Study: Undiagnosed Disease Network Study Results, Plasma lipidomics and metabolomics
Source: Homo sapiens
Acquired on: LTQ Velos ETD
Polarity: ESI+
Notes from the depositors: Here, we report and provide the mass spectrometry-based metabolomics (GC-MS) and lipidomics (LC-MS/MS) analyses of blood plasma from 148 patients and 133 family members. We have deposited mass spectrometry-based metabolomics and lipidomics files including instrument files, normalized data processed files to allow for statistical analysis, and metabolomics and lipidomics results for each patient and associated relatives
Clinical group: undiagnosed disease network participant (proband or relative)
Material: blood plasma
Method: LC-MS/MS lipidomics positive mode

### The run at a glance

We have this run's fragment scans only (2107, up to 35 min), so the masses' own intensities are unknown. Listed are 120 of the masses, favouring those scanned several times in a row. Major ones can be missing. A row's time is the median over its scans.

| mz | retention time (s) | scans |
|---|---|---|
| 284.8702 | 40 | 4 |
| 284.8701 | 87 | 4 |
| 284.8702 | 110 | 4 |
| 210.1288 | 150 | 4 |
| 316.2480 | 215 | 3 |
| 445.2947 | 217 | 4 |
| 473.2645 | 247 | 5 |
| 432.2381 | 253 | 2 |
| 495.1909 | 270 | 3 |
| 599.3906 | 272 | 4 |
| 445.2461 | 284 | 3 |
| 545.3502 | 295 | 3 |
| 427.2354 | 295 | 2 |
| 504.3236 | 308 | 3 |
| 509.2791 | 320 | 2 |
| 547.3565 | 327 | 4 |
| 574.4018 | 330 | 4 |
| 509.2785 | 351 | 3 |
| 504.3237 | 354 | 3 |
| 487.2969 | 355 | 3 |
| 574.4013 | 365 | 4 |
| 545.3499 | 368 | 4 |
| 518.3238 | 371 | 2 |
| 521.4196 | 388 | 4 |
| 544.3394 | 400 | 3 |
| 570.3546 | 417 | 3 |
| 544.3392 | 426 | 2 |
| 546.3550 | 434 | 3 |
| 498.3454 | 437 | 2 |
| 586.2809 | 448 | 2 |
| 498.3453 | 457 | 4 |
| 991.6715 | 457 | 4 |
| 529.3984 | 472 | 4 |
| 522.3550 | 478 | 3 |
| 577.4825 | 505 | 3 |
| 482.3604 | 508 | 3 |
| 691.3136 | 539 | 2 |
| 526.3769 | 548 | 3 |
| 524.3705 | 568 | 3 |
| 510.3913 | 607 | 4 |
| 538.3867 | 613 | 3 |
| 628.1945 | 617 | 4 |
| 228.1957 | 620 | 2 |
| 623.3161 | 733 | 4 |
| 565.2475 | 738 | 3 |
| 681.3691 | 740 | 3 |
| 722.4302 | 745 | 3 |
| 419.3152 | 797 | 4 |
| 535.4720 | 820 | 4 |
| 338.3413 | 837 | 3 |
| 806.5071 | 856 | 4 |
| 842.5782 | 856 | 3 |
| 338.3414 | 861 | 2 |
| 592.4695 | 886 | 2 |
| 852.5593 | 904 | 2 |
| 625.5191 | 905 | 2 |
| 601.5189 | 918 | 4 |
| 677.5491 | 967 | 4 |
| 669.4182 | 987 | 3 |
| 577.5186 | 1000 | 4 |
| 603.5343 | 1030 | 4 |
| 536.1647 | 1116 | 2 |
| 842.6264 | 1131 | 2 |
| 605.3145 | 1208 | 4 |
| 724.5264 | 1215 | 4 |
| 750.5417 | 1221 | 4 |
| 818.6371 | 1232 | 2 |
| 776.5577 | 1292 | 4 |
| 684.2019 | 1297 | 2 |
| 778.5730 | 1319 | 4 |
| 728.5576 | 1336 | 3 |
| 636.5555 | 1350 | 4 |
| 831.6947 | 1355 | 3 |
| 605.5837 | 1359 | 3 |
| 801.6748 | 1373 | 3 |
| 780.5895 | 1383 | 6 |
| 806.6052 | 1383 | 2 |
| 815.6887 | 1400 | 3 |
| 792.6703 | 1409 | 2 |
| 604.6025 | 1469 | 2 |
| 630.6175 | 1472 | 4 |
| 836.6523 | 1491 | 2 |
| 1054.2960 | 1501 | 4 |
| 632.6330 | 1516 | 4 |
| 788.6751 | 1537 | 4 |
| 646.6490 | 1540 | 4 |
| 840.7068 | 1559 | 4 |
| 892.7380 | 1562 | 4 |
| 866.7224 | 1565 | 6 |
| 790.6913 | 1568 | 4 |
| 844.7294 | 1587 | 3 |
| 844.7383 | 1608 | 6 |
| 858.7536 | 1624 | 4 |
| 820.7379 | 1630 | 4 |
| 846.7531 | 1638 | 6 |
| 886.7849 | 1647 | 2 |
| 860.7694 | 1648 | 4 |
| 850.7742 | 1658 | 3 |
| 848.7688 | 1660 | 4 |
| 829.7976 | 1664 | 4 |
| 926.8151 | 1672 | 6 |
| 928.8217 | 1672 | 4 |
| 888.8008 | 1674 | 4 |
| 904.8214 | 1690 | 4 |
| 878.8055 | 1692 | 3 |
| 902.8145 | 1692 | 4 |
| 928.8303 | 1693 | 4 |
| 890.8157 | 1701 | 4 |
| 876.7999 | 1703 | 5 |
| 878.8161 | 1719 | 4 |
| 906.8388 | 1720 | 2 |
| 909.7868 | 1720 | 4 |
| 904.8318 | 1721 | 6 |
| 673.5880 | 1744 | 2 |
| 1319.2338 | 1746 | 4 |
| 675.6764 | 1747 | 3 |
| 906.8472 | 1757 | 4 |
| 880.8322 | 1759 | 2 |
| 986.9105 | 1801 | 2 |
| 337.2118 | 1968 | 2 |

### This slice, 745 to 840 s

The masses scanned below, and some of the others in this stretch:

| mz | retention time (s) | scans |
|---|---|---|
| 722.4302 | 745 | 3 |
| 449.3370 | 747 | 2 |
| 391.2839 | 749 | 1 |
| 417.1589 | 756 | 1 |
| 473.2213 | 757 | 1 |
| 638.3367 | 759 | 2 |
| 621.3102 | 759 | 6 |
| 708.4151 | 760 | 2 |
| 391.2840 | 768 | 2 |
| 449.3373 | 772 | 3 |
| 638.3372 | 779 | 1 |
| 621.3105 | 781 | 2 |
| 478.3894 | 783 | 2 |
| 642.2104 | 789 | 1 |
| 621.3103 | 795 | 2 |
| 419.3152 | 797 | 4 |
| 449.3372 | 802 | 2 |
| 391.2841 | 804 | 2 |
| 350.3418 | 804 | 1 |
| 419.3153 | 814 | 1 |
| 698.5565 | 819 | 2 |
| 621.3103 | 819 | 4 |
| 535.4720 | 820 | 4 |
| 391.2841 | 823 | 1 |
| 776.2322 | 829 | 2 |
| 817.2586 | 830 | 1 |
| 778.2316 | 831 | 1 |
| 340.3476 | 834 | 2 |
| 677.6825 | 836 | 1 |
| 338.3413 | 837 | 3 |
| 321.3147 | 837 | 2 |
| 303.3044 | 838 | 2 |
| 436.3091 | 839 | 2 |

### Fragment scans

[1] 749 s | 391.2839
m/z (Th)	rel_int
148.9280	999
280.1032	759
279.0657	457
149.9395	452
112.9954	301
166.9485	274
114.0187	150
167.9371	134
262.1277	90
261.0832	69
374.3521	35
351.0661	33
Best ion formula, uncertain: C24H39O4+. This scan alone may not settle the call. Much of the strong signal is not assigned to this ion.

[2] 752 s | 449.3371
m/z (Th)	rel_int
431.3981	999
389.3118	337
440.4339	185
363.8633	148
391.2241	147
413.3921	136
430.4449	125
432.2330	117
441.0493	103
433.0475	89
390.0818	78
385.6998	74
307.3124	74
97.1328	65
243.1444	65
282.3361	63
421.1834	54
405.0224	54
Best ion formula, uncertain: C26H45N2O4+. This scan alone may not settle the call. Much of the strong signal is not assigned to this ion.

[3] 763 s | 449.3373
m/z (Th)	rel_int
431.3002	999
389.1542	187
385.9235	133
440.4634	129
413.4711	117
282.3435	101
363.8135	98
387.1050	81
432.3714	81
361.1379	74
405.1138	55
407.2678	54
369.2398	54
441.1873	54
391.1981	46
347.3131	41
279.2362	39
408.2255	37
Best ion formula, uncertain: C26H45N2O4+. This scan alone may not settle the call.

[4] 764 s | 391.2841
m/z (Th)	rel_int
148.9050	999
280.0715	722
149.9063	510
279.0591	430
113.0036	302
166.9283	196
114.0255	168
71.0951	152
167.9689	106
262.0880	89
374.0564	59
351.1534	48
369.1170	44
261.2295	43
Best ion formula, uncertain: C24H39O4+. This scan alone may not settle the call. Much of the strong signal is not assigned to this ion.

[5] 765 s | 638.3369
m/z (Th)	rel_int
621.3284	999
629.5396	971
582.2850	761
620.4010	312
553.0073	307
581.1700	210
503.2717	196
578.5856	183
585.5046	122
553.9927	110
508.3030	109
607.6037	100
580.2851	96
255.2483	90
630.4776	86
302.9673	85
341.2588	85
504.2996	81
Best ion formula, uncertain: C33H54NO7P2+. Another ion of the same compound would help confirm this.

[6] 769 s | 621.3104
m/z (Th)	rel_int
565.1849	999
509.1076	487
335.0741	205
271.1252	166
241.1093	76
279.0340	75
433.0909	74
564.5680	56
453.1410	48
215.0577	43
Composition C33H51O7P2+; not identified further. This scan alone may not settle the call. Much of the strong signal is not assigned to this ion.

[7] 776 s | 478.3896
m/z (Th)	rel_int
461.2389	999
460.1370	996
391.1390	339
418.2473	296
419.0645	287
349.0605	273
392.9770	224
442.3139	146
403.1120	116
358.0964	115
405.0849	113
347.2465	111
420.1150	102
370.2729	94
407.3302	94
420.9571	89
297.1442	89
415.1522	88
Best ion formula, uncertain: C29H52NO4+. This scan alone may not settle the call. Much of the strong signal is not assigned to this ion.

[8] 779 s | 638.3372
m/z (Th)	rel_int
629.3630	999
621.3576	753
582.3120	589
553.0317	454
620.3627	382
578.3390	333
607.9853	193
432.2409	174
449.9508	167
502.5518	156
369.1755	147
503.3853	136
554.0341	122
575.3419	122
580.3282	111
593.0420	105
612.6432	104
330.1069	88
Best ion formula, uncertain: C33H54NO7P2+. Another ion of the same compound would help confirm this. Much of the strong signal is not assigned to this ion.

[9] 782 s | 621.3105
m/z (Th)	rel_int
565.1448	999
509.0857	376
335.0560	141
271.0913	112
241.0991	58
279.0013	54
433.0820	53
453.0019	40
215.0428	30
Composition C33H51O7P2+; not identified further. This scan alone may not settle the call. Much of the strong signal is not assigned to this ion.

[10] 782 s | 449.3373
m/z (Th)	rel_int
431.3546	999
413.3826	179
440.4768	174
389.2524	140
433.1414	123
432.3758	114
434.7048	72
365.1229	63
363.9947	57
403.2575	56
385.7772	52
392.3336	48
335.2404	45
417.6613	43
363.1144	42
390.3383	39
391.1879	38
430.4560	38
Best ion formula, uncertain: C26H45N2O4+. This scan alone may not settle the call. Much of the strong signal is not assigned to this ion.

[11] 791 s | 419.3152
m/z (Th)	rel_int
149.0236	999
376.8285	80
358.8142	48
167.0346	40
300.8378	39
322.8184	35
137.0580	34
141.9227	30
Likely formula C26H42O4 ([M+H]+, ion C26H43O4+). Likely class: Benzene and substituted derivatives.
Peak formulas, by exact mass:
  149.0236 = C8H5O3+
Structure candidates for C26H42O4 [M+H]+, most likely first:
  Diisononyl phthalate, CC(C)CCCCCCOC(=O)c1ccccc1C(=O)OCCCCCCC(C)C: 0.13
  Octyl decyl phthalate, CCCCCCCCCCOC(=O)c1ccccc1C(=O)OCCCCCCCC: 0.06
  Dinonyl phthalate, CCCCCCCCCOC(=O)c1ccccc1C(=O)OCCCCCCCCC: 0.06
  bis(2-ethylheptyl) benzene-1,2-dicarboxylate, CCCCCC(CC)COC(=O)c1ccccc1C(=O)OCC(CC)CCCCC: 0.03
  not listed: 0.72

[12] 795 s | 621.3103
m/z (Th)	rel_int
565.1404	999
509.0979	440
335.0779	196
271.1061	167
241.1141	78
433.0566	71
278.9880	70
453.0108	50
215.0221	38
Composition C33H51O7P2+; not identified further. This scan alone may not settle the call. Much of the strong signal is not assigned to this ion.

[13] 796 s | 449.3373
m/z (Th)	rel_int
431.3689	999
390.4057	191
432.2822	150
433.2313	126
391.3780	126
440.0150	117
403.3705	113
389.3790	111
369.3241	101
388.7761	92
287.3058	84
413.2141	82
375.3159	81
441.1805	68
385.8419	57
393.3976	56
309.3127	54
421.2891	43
Best ion formula, uncertain: C26H45N2O4+. This scan alone may not settle the call. Much of the strong signal is not assigned to this ion.

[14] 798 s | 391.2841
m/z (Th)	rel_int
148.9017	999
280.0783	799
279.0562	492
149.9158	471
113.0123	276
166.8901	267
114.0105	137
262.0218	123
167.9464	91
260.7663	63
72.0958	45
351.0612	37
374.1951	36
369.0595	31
Best ion formula, uncertain: C24H39O4+. This scan alone may not settle the call. Much of the strong signal is not assigned to this ion.

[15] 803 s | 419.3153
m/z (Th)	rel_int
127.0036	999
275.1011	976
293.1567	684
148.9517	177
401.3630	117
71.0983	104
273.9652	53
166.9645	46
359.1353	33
Best ion formula, uncertain: C26H43O4+. Much of the strong signal is not assigned to this ion.

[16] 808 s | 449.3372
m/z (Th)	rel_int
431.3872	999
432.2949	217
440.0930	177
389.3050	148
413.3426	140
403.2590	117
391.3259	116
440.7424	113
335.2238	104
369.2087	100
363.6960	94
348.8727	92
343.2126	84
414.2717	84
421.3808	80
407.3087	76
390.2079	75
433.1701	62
Best ion formula, uncertain: C26H45N2O4+. This scan alone may not settle the call. Much of the strong signal is not assigned to this ion.

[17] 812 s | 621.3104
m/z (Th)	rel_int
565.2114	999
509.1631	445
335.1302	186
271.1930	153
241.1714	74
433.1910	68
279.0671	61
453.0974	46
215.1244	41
Composition C33H51O7P2+; not identified further. This scan alone may not settle the call. Much of the strong signal is not assigned to this ion.

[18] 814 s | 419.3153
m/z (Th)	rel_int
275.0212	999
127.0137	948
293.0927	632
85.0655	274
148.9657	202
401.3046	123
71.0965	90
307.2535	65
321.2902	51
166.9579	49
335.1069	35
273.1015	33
Composition C26H43O4+; not identified further. This scan alone may not settle the call. Much of the strong signal is not assigned to this ion.

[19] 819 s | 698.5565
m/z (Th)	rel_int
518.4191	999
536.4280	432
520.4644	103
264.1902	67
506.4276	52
Composition C40H76NO8+; not identified further. This scan alone may not settle the call.
Peak formulas, by exact mass:
  520.4644 = C37H60O+•

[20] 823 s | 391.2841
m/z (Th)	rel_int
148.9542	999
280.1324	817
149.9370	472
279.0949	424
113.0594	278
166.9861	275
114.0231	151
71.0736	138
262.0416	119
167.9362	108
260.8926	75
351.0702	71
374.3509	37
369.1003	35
Best ion formula, uncertain: C24H39O4+. Much of the strong signal is not assigned to this ion.

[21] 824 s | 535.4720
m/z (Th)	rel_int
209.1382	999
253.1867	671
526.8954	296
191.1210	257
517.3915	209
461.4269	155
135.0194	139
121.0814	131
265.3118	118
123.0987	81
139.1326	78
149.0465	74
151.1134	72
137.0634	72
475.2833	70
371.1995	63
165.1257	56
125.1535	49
Best ion formula, uncertain: C34H63O4+. This scan alone may not settle the call. Much of the strong signal is not assigned to this ion.

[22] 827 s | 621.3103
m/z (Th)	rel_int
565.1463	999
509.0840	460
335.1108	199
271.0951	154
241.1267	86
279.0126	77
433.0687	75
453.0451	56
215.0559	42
Composition C33H51O7P2+; not identified further. This scan alone may not settle the call. Much of the strong signal is not assigned to this ion.

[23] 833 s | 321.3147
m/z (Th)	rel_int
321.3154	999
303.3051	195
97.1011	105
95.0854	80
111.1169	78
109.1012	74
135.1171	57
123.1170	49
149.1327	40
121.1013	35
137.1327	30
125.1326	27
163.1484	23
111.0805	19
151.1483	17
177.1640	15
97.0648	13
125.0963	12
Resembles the [M+H-H2O]+ spectrum of Lactobacillic acid (CCCCCCC1CC1CCCCCCCCCC(=O)O, m/z 279.2682); the precursor differs by +C3H6. That gives C22H41O+.
Peak formulas, by exact mass:
  321.3154 = C22H41O+ (precursor)
  303.3051 = C22H39+ (H2O lost)
  177.1640 = C13H21+
  163.1484 = C12H19+
  151.1483 = C11H19+
  149.1327 = C11H17+
  137.1327 = C10H17+
  135.1171 = C10H15+
  125.1326 = C9H17+
  125.0963 = C8H13O+
  123.1170 = C9H15+
  121.1013 = C9H13+
  111.1169 = C8H15+
  111.0805 = C7H11O+
  109.1012 = C8H13+
  97.1011 = C7H13+
  97.0648 = C6H9O+
  95.0854 = C7H11+

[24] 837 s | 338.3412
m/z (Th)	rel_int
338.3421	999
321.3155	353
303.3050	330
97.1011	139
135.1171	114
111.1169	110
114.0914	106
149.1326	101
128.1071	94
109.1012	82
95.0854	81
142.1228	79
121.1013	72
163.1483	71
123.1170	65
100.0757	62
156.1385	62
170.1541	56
Lipid FA 22:1 amide (C22H43NO, [M+H]+), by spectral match.
Peak formulas, by exact mass:
  338.3421 = C22H44NO+ (precursor)
  321.3155 = C22H41O+ (NH3 lost)
  303.3050 = C22H39+ (H2O + NH3 lost)
  170.1541 = C10H20NO+
  163.1483 = C12H19+
  156.1385 = C9H18NO+
  149.1326 = C11H17+
  142.1228 = C8H16NO+
  135.1171 = C10H15+
  128.1071 = C7H14NO+
  123.1170 = C9H15+
  121.1013 = C9H13+
  114.0914 = C6H12NO+
  111.1169 = C8H15+
  109.1012 = C8H13+
  97.1011 = C7H13+

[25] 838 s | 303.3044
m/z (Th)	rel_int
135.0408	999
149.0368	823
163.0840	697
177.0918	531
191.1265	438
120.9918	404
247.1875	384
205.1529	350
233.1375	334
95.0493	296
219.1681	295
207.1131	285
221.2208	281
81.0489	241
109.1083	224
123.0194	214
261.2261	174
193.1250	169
Composition C22H39+; not identified further. This scan alone may not settle the call. Much of the strong signal is not assigned to this ion.

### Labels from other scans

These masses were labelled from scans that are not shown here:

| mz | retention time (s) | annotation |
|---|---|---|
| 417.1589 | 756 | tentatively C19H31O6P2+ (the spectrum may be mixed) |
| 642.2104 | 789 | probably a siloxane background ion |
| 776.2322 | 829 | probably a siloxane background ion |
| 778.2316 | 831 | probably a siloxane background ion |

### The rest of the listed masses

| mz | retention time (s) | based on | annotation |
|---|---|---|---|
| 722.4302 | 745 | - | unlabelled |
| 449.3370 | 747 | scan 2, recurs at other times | tentatively C26H45N2O4+ (the spectrum may be mixed) (perhaps background, or a peak's tail) |
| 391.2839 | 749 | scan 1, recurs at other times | tentatively C24H39O4+ (the spectrum may be mixed) (perhaps background, or a peak's tail) |
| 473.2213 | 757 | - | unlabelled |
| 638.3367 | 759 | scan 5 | tentatively C33H54NO7P2+ |
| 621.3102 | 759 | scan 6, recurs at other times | probably C33H51O7P2+ (the spectrum may be mixed) (perhaps background, or a peak's tail) |
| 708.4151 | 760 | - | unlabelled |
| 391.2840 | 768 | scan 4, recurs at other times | tentatively C24H39O4+ (the spectrum may be mixed) (perhaps background, or a peak's tail) |
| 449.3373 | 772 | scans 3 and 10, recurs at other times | tentatively C26H45N2O4+ (perhaps background, or a peak's tail) |
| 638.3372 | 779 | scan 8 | tentatively C33H54NO7P2+ (the spectrum may be mixed) |
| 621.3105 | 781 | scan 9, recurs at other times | probably C33H51O7P2+ (the spectrum may be mixed) (perhaps background, or a peak's tail) |
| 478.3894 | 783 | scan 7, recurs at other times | tentatively C29H52NO4+ (the spectrum may be mixed) (perhaps background, or a peak's tail) |
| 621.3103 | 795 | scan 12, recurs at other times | probably C33H51O7P2+ (the spectrum may be mixed) (perhaps background, or a peak's tail) |
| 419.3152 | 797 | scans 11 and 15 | probably C26H42O4 [M+H]+ |
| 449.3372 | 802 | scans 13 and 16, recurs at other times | tentatively C26H45N2O4+ (the spectrum may be mixed) (perhaps background, or a peak's tail) |
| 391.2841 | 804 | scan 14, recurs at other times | tentatively C24H39O4+ (the spectrum may be mixed) (perhaps background, or a peak's tail) |
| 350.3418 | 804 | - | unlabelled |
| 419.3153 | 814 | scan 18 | probably C26H43O4+ (the spectrum may be mixed) |
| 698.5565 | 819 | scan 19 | probably C40H76NO8+ |
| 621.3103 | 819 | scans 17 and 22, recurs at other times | probably C33H51O7P2+ (the spectrum may be mixed) (perhaps background, or a peak's tail) |
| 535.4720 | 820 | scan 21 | tentatively C34H63O4+ (the spectrum may be mixed) |
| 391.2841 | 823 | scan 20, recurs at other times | tentatively C24H39O4+ (the spectrum may be mixed) (perhaps background, or a peak's tail) |
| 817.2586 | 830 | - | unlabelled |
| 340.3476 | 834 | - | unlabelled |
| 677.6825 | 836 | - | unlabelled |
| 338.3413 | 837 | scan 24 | putatively FA 22:1 amide, C22H43NO [M+H]+, usually a lab contaminant |
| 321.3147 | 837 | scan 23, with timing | probably [M+H-NH3]+ of the molecule that gives 338.3413 (putatively FA 22:1 amide), usually a lab contaminant |
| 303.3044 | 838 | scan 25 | probably C22H39+ (the spectrum may be mixed) |
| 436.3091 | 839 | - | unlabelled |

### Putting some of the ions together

- At 837 s, 2 masses probably come from one molecule, putatively FA 22:1 amide (C22H43NO), usually a lab contaminant: 338.3413 [M+H]+ and 321.3147 [M+H-NH3]+.